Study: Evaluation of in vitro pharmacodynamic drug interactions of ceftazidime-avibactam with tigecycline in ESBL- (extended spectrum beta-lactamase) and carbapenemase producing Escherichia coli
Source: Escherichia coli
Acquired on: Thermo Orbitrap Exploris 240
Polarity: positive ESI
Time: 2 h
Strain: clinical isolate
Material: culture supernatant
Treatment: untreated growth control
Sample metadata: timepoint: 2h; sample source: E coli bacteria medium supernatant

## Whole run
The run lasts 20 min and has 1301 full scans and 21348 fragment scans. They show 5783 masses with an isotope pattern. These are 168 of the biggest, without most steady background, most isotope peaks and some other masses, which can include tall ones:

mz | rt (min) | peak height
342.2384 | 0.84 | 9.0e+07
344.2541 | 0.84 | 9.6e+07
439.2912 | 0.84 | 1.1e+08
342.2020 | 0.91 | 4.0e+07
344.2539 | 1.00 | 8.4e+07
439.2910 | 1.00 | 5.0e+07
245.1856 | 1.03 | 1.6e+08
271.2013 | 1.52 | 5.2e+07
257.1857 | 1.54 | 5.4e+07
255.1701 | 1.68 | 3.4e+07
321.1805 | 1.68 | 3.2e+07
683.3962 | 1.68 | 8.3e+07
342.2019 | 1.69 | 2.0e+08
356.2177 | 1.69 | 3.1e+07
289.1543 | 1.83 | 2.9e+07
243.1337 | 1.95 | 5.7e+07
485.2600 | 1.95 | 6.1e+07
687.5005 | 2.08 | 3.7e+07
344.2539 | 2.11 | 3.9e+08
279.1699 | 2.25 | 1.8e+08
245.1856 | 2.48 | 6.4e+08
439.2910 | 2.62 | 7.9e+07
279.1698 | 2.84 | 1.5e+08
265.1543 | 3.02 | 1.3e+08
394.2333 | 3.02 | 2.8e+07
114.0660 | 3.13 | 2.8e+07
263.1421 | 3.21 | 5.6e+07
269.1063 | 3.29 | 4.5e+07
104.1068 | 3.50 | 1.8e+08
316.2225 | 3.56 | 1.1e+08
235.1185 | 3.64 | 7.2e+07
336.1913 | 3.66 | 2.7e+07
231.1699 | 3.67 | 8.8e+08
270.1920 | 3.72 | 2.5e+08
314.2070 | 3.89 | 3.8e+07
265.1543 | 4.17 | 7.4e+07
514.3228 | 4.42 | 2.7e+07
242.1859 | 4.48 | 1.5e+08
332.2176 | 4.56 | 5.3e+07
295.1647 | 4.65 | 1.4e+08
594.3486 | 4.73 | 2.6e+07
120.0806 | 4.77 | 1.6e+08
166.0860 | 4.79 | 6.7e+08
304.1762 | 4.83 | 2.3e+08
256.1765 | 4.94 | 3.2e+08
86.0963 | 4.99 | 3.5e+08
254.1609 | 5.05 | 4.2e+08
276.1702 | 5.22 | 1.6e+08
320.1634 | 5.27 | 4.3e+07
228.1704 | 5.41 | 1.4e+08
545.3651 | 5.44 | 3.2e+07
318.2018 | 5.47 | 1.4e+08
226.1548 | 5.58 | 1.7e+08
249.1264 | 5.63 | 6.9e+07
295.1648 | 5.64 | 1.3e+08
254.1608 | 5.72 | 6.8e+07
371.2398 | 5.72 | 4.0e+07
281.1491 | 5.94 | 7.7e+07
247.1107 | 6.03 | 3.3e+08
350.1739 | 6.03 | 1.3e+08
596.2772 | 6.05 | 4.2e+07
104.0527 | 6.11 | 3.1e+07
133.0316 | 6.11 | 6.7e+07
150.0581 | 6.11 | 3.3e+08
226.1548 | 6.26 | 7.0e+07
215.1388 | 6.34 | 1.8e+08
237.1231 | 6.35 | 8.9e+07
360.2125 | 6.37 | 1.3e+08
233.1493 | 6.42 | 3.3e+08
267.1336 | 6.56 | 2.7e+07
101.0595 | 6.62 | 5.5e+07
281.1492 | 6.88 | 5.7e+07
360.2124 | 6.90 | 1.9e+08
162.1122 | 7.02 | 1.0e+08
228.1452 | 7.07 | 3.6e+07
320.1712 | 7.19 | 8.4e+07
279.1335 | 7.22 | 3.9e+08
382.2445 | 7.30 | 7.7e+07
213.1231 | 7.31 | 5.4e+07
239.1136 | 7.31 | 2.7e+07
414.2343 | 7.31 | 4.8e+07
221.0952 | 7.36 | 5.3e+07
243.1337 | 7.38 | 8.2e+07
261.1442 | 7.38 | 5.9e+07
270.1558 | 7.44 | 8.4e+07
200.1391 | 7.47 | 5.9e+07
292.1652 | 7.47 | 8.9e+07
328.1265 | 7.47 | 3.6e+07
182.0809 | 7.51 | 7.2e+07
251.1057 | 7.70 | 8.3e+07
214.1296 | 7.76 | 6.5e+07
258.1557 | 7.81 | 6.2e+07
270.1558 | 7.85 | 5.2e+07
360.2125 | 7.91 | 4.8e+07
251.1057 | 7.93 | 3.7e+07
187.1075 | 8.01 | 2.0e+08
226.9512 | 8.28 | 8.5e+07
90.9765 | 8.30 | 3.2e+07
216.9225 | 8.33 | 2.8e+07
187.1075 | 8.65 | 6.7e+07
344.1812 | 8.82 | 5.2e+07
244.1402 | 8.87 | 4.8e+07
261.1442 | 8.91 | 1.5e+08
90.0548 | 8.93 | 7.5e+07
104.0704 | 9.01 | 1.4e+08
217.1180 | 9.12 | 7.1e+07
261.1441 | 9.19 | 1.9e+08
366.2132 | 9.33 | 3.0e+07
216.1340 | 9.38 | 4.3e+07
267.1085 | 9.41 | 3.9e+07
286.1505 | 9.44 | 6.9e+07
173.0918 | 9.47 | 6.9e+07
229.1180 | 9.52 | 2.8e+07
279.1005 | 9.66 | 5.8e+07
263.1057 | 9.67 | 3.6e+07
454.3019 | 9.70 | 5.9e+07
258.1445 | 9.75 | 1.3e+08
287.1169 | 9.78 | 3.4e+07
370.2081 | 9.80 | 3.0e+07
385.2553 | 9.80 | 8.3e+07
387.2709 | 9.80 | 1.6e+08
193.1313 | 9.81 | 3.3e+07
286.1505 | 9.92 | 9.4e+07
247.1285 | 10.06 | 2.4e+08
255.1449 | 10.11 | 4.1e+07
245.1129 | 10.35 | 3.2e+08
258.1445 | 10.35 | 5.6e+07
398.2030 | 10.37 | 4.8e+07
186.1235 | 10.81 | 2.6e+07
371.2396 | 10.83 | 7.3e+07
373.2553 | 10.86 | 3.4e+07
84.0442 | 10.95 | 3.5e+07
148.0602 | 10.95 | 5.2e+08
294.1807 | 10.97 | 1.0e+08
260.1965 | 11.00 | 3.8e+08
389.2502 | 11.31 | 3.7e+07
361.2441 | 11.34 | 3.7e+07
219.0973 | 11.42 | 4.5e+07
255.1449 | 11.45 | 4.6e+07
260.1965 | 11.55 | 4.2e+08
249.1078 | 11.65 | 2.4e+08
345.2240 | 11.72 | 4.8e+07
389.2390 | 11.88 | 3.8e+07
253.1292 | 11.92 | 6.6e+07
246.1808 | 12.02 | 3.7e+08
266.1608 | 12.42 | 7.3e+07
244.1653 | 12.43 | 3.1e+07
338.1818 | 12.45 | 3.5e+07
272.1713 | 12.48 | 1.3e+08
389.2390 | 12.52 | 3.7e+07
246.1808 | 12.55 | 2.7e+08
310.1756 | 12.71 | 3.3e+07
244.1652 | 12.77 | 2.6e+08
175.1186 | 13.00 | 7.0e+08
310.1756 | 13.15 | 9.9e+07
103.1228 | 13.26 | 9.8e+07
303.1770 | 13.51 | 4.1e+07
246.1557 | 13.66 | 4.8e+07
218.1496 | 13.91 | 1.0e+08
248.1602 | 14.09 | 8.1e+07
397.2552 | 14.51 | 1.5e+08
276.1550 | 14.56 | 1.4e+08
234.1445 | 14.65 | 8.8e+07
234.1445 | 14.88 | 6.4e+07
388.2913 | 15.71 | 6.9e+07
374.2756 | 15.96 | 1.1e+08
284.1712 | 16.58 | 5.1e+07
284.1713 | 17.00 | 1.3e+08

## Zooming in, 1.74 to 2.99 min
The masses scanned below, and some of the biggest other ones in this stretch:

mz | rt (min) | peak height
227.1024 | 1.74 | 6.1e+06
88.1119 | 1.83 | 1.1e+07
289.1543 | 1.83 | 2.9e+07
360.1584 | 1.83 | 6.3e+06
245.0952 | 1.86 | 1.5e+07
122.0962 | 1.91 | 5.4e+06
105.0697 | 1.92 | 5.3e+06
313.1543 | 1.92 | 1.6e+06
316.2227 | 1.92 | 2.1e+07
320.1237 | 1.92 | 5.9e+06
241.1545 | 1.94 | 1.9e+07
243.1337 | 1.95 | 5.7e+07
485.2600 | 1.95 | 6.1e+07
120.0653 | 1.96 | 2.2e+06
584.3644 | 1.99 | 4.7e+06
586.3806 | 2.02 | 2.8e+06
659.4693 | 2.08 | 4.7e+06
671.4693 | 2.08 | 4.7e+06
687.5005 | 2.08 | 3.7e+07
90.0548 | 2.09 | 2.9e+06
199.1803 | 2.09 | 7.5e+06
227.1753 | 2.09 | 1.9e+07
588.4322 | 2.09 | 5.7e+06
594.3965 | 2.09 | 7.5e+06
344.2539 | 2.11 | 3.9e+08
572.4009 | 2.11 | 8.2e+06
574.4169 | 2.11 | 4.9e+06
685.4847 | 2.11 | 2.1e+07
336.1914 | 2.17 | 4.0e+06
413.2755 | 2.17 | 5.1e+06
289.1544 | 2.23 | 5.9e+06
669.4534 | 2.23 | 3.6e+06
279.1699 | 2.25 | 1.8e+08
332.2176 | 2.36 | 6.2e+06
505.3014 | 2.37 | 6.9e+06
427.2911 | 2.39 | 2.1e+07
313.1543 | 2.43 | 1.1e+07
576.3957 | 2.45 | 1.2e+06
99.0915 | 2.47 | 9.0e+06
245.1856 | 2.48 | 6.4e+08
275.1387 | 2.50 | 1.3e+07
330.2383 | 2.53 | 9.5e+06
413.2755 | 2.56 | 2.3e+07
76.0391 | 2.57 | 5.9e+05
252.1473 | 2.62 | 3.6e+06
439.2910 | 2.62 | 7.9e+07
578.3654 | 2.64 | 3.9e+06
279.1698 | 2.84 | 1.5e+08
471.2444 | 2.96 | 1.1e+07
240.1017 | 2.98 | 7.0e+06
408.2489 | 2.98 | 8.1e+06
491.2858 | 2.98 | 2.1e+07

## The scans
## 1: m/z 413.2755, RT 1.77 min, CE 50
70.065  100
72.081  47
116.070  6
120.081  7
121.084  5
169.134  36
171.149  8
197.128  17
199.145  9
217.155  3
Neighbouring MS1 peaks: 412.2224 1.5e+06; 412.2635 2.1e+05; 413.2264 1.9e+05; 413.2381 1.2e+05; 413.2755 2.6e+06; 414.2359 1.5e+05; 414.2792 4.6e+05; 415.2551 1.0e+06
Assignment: Ion C20H37N4O5+, likely [M+H]+ of C20H36N4O5; structure open. Likely class: Polypeptides.
Possible structures for C20H36N4O5 [M+H]+ (probability): CC(C)C(NC(=O)C(NC(=O)C(NC(=O)C1CCCN1)C(C)C)C(C)C)C(=O)O (in silico) (0.20); not listed (0.80)
Fragment ions: 70.065 C4H8N+; 72.081 C4H10N+; 116.070 C5H10NO2+; 120.081 C8H10N+; 169.134 C9H17N2O+; 171.149 C9H19N2O+; 197.128 C10H17N2O2+; 199.145 C10H19N2O2+

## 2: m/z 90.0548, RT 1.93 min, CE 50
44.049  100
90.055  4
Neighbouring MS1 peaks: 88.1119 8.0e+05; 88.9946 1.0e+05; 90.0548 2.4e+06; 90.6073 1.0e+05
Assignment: Tentatively Alanine, CC(N)C(=O)O (C3H7NO2, [M+H]+). Likely class: Carboxylic acids and derivatives.
Possible structures for C3H7NO2 [M+H]+ (probability): Alanine, CC(N)C(=O)O (0.51); Sarcosine, CNCC(=O)O (0.13); not listed (0.36)
Fragment ions: 44.049 C2H6N+ loss of CH2O2; 90.055 C3H8NO2+ (precursor)

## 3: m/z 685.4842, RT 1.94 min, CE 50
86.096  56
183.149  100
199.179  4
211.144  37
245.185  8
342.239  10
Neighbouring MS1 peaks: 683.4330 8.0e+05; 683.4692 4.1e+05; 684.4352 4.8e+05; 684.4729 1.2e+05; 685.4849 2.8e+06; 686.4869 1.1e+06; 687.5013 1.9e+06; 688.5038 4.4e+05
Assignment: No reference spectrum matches. Ranked ion formulas (unconfirmed): C33H69N2O12+ 0.26. Small ions: 86.096 C5H12N+.

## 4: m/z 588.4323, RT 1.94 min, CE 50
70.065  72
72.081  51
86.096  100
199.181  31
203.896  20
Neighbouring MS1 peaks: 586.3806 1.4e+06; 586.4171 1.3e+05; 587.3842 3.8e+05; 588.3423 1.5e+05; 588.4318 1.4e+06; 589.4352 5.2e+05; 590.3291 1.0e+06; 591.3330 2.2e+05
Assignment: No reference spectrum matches. No formula scored well. Small ions: 86.096 C5H12N+, 72.081 C4H10N+, 70.065 C4H8N+.

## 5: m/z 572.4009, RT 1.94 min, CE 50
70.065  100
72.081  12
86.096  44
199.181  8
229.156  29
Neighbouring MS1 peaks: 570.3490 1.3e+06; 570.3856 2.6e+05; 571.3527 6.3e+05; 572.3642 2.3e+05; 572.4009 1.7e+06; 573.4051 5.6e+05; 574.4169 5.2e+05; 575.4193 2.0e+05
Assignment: Best ion formula, uncertain: C28H54N5O7+. The call may need more than this one scan.
Fragment ions: 70.065 C4H8N+; 72.081 C4H10N+; 86.096 C5H12N+; 199.181 C11H23N2O+

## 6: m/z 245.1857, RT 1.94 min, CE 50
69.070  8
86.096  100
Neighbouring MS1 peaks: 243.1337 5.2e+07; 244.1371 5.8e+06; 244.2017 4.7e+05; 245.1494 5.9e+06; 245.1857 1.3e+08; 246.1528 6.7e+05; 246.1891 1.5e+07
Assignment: Ion C12H25N2O3+, likely [M+H]+ of C12H24N2O3; structure open. Likely class: Carboxylic acids and derivatives.
Possible structures for C12H24N2O3 [M+H]+ (probability): Isoleucylisoleucine, CCC(C)C(N)C(=O)NC(C(=O)O)C(C)CC (0.06); Leucylleucine, CC(C)CC(N)C(=O)NC(CC(C)C)C(=O)O (0.05); H-Leu-Ile-OH, CCC(C)C(NC(=O)C(N)CC(C)C)C(=O)O (0.05); H-Ile-Leu-OH, CCC(C)C(N)C(=O)NC(CC(C)C)C(=O)O (0.04); not listed (0.80)
Fragment ions: 69.070 C5H9+ loss of C7H16N2O3; 86.096 C5H12N+ loss of C7H13NO3

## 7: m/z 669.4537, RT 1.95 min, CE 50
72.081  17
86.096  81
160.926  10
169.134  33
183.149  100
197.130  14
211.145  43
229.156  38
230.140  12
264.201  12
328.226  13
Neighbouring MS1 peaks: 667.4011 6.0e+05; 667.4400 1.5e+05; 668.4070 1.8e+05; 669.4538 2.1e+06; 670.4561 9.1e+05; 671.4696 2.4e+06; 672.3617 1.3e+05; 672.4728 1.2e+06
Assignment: Best ion formula, uncertain: C33H61N6O8+.
Fragment ions: 72.081 C4H10N+; 86.096 C5H12N+; 169.134 C9H17N2O+; 183.149 C10H19N2O+; 211.145 C11H19N2O2+; 230.140 C12H16N5+; 328.226 C19H28N4O+•

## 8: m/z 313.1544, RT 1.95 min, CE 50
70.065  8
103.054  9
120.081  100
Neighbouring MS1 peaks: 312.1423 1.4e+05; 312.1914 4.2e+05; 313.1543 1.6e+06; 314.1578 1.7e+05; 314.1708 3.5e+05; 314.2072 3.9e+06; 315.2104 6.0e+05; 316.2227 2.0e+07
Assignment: Likely Phe-Phe, NC(Cc1ccccc1)C(=O)NC(Cc1ccccc1)C(=O)O or a close isomer (C18H20N2O3, [M+H]+). Likely class: Carboxylic acids and derivatives.
Fragment ions: 70.065 C4H8N+; 103.054 C8H7+; 120.081 C8H10N+ loss of C10H11NO3

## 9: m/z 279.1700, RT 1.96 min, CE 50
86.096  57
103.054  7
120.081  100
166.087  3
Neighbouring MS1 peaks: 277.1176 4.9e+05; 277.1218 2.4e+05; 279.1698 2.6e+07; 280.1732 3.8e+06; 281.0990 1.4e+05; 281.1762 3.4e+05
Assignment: Tentatively H-Phe-Leu-OH, CC(C)CC(NC(=O)C(N)Cc1ccccc1)C(=O)O or a related isomer (C15H22N2O3, [M+H]+). Likely class: Carboxylic acids and derivatives.
Fragment ions: 86.096 C5H12N+ loss of C10H11NO3; 103.054 C8H7+ loss of C7H16N2O3; 120.081 C8H10N+ loss of C7H13NO3

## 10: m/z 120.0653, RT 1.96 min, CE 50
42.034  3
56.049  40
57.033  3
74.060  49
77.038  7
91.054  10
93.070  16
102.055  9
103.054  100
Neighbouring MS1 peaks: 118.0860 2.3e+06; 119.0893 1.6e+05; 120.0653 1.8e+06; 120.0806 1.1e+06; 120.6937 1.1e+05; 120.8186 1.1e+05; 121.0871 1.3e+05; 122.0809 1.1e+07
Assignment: Ion formula C4H10NO3+; adduct and structure open.

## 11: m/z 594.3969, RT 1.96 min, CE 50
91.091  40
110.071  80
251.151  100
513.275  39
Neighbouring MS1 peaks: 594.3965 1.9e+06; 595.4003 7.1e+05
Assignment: Best ion formula, uncertain: C29H52N7O6+. A better scan would help confirm this.
Fragment ions: 110.071 C5H8N3+; 251.151 C14H21NO3+•

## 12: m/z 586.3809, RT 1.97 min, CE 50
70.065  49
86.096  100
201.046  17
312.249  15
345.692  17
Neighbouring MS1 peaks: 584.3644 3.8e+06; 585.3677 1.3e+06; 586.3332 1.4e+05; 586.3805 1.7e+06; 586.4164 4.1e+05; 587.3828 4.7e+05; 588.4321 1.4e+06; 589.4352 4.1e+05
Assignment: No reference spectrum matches. No formula scored well. Small ions: 86.096 C5H12N+, 70.065 C4H8N+.

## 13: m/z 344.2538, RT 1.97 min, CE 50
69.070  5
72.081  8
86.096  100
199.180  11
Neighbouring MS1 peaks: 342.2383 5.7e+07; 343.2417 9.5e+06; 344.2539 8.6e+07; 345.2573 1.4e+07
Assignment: Ion C17H34N3O4+, likely [M+H]+ of C17H33N3O4; structure open.
Possible structures for C17H33N3O4 [M+H]+ (probability): Ile-Ile-Val, CCC(C)C(N)C(=O)NC(C(=O)NC(C(=O)O)C(C)C)C(C)CC (0.18); Leu-Ile-Val, CCC(C)C(NC(=O)C(N)CC(C)C)C(=O)NC(C(=O)O)C(C)C (0.07); Ile-Leu-Val, CCC(C)C(N)C(=O)NC(CC(C)C)C(=O)NC(C(=O)O)C(C)C (0.07); Leu-Leu-Val, CC(C)CC(N)C(=O)NC(CC(C)C)C(=O)NC(C(=O)O)C(C)C (0.05); not listed (0.63)
Fragment ions: 69.070 C5H9+; 72.081 C4H10N+; 86.096 C5H12N+; 199.180 C11H23N2O+ loss of C6H11NO3

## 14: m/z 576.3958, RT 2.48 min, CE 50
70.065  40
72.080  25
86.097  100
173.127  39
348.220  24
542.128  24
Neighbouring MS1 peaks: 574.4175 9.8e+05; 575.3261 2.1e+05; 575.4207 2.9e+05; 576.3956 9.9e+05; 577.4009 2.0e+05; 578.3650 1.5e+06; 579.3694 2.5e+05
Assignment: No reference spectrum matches. No formula scored well. Small ions: 86.097 C5H12N+, 72.080 C4H10N+, 70.065 C4H8N+.

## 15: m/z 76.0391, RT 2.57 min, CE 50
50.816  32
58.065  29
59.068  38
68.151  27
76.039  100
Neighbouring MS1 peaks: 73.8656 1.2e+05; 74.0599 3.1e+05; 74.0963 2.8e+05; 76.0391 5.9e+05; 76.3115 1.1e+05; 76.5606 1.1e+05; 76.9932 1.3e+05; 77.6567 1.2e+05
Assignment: Best ion formula, uncertain: C2H6NO2+. Much of the strong signal is not assigned to this ion.

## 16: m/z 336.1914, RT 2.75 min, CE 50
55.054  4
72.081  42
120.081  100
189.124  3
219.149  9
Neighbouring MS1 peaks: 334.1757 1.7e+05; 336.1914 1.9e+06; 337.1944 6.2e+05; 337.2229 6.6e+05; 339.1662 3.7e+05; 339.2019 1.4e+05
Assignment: Ion C17H26N3O4+, likely [M+H]+ of C17H25N3O4; structure open.
Fragment ions: 72.081 C4H10N+; 120.081 C8H10N+; 219.149 C13H19N2O+ loss of C4H7NO3

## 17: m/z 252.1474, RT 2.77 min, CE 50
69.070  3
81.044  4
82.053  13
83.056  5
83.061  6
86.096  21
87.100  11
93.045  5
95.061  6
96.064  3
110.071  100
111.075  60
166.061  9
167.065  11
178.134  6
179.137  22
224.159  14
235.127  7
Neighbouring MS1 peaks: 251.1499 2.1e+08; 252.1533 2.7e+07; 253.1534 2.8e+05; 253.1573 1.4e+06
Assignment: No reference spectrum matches. No formula scored well. Small ions: 110.071 C5H8N3+, 95.061 C5H7N2+, 86.096 C5H12N+. The spectrum may be mixed.

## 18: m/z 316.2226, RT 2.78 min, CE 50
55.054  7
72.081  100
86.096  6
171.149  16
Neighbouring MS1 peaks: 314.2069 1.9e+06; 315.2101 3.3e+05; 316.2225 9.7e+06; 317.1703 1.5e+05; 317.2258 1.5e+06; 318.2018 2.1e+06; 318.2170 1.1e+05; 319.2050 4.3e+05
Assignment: Likely CC(C)C(N)C(=O)NC(C(=O)NC(C(=O)O)C(C)C)C(C)C or a close isomer (C15H29N3O4, [M+H]+). Likely class: Polypeptides.
Fragment ions: 55.054 C4H7+; 72.081 C4H10N+; 86.096 C5H12N+; 171.149 C9H19N2O+ loss of C6H11NO3

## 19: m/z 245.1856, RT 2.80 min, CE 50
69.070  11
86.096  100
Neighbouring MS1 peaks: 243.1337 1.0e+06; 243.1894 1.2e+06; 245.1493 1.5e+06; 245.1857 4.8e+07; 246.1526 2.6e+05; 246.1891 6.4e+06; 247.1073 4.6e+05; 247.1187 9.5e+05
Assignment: Ion C12H25N2O3+, likely [M+H]+ of C12H24N2O3; structure open. Likely class: Carboxylic acids and derivatives.
Possible structures for C12H24N2O3 [M+H]+ (probability): Isoleucylisoleucine, CCC(C)C(N)C(=O)NC(C(=O)O)C(C)CC (0.06); Leucylleucine, CC(C)CC(N)C(=O)NC(CC(C)C)C(=O)O (0.05); H-Leu-Ile-OH, CCC(C)C(NC(=O)C(N)CC(C)C)C(=O)O (0.05); H-Ile-Leu-OH, CCC(C)C(N)C(=O)NC(CC(C)C)C(=O)O (0.04); not listed (0.80)
Fragment ions: 69.070 C5H9+ loss of C7H16N2O3; 86.096 C5H12N+ loss of C7H13NO3

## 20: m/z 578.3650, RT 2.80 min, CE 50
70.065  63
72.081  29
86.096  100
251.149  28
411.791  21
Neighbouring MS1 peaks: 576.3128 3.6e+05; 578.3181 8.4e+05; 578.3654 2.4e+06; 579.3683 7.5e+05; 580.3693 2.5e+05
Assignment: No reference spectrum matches. Ranked ion formulas (unconfirmed): C30H53NNaO8+ 0.33. Small ions: 86.096 C5H12N+, 72.081 C4H10N+, 70.065 C4H8N+.

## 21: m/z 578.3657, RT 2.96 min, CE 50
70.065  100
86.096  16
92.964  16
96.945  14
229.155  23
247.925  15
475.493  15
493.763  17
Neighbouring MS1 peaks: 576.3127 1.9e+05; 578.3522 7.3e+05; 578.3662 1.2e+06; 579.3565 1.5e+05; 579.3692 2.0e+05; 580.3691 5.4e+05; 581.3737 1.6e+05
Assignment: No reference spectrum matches. No formula scored well. Small ions: 86.096 C5H12N+, 70.065 C4H8N+.

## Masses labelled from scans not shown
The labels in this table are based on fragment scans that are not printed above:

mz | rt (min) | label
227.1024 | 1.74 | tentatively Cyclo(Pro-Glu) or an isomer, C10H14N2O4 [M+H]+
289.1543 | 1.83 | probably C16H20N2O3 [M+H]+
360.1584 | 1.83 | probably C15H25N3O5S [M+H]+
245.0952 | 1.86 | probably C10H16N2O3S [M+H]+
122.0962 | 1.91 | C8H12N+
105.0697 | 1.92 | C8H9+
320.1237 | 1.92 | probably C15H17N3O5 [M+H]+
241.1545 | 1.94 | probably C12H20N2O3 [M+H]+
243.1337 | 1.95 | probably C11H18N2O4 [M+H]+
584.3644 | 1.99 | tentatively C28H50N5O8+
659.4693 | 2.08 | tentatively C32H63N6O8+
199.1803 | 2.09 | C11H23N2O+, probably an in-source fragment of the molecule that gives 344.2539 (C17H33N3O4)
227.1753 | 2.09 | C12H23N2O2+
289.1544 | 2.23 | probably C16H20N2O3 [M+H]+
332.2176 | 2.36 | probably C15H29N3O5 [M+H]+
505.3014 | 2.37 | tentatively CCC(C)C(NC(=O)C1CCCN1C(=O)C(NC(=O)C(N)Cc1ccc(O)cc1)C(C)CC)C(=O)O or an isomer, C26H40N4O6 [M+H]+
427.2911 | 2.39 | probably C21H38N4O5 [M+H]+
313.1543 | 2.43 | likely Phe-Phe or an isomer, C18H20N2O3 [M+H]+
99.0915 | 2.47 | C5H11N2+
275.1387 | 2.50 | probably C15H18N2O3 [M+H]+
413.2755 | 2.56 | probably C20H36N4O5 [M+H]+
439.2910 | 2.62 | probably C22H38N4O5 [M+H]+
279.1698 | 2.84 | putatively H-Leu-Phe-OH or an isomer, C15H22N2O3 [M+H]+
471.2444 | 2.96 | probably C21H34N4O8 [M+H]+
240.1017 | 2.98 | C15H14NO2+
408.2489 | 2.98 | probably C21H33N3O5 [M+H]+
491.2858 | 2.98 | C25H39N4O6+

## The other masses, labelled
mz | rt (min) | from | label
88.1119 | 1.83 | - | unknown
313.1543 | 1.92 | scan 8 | likely Phe-Phe or an isomer, C18H20N2O3 [M+H]+
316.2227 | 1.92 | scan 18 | likely CC(C)C(N)C(=O)NC(C(=O)NC(C(=O)O)C(C)C)C(C)C or an isomer, C15H29N3O4 [M+H]+
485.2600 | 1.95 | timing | probably [2M+H]+ of the molecule that gives 243.1337 (C11H18N2O4)
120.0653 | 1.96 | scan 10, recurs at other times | probably C4H10NO3+ (perhaps background, or a peak's tail)
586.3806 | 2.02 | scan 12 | unknown
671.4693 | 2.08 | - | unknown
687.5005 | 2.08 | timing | probably [2M+H]+ of the molecule that gives 344.2539 (C17H33N3O4)
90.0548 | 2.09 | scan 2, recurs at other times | tentatively Alanine, C3H7NO2 [M+H]+ (perhaps background, or a peak's tail)
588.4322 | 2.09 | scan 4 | unknown
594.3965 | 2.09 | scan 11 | tentatively C29H52N7O6+
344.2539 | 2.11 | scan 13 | probably C17H33N3O4 [M+H]+
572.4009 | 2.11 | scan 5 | tentatively C28H54N5O7+
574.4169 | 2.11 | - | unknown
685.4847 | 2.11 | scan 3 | unknown
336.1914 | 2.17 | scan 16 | probably C17H25N3O4 [M+H]+
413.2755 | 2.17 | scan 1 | probably C20H36N4O5 [M+H]+
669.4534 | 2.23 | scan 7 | tentatively C33H61N6O8+
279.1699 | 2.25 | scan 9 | tentatively H-Phe-Leu-OH or an isomer, C15H22N2O3 [M+H]+
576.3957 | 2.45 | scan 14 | unknown
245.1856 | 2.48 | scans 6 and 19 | probably C12H24N2O3 [M+H]+
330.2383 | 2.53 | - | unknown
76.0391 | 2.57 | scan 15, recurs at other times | tentatively C2H6NO2+ (the spectrum may be mixed) (perhaps background, or a peak's tail)
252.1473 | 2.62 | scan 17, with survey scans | probably an isotope peak of 251.1499
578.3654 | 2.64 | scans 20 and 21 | unknown

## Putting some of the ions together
- At 1.95 min, 2 masses probably come from one molecule, C11H18N2O4: 243.1337 [M+H]+ and 485.2600 [2M+H]+.
- At 2.11 min, 3 masses probably come from one molecule, C17H33N3O4: 344.2539 [M+H]+, 687.5005 [2M+H]+ and 199.1803 fragment.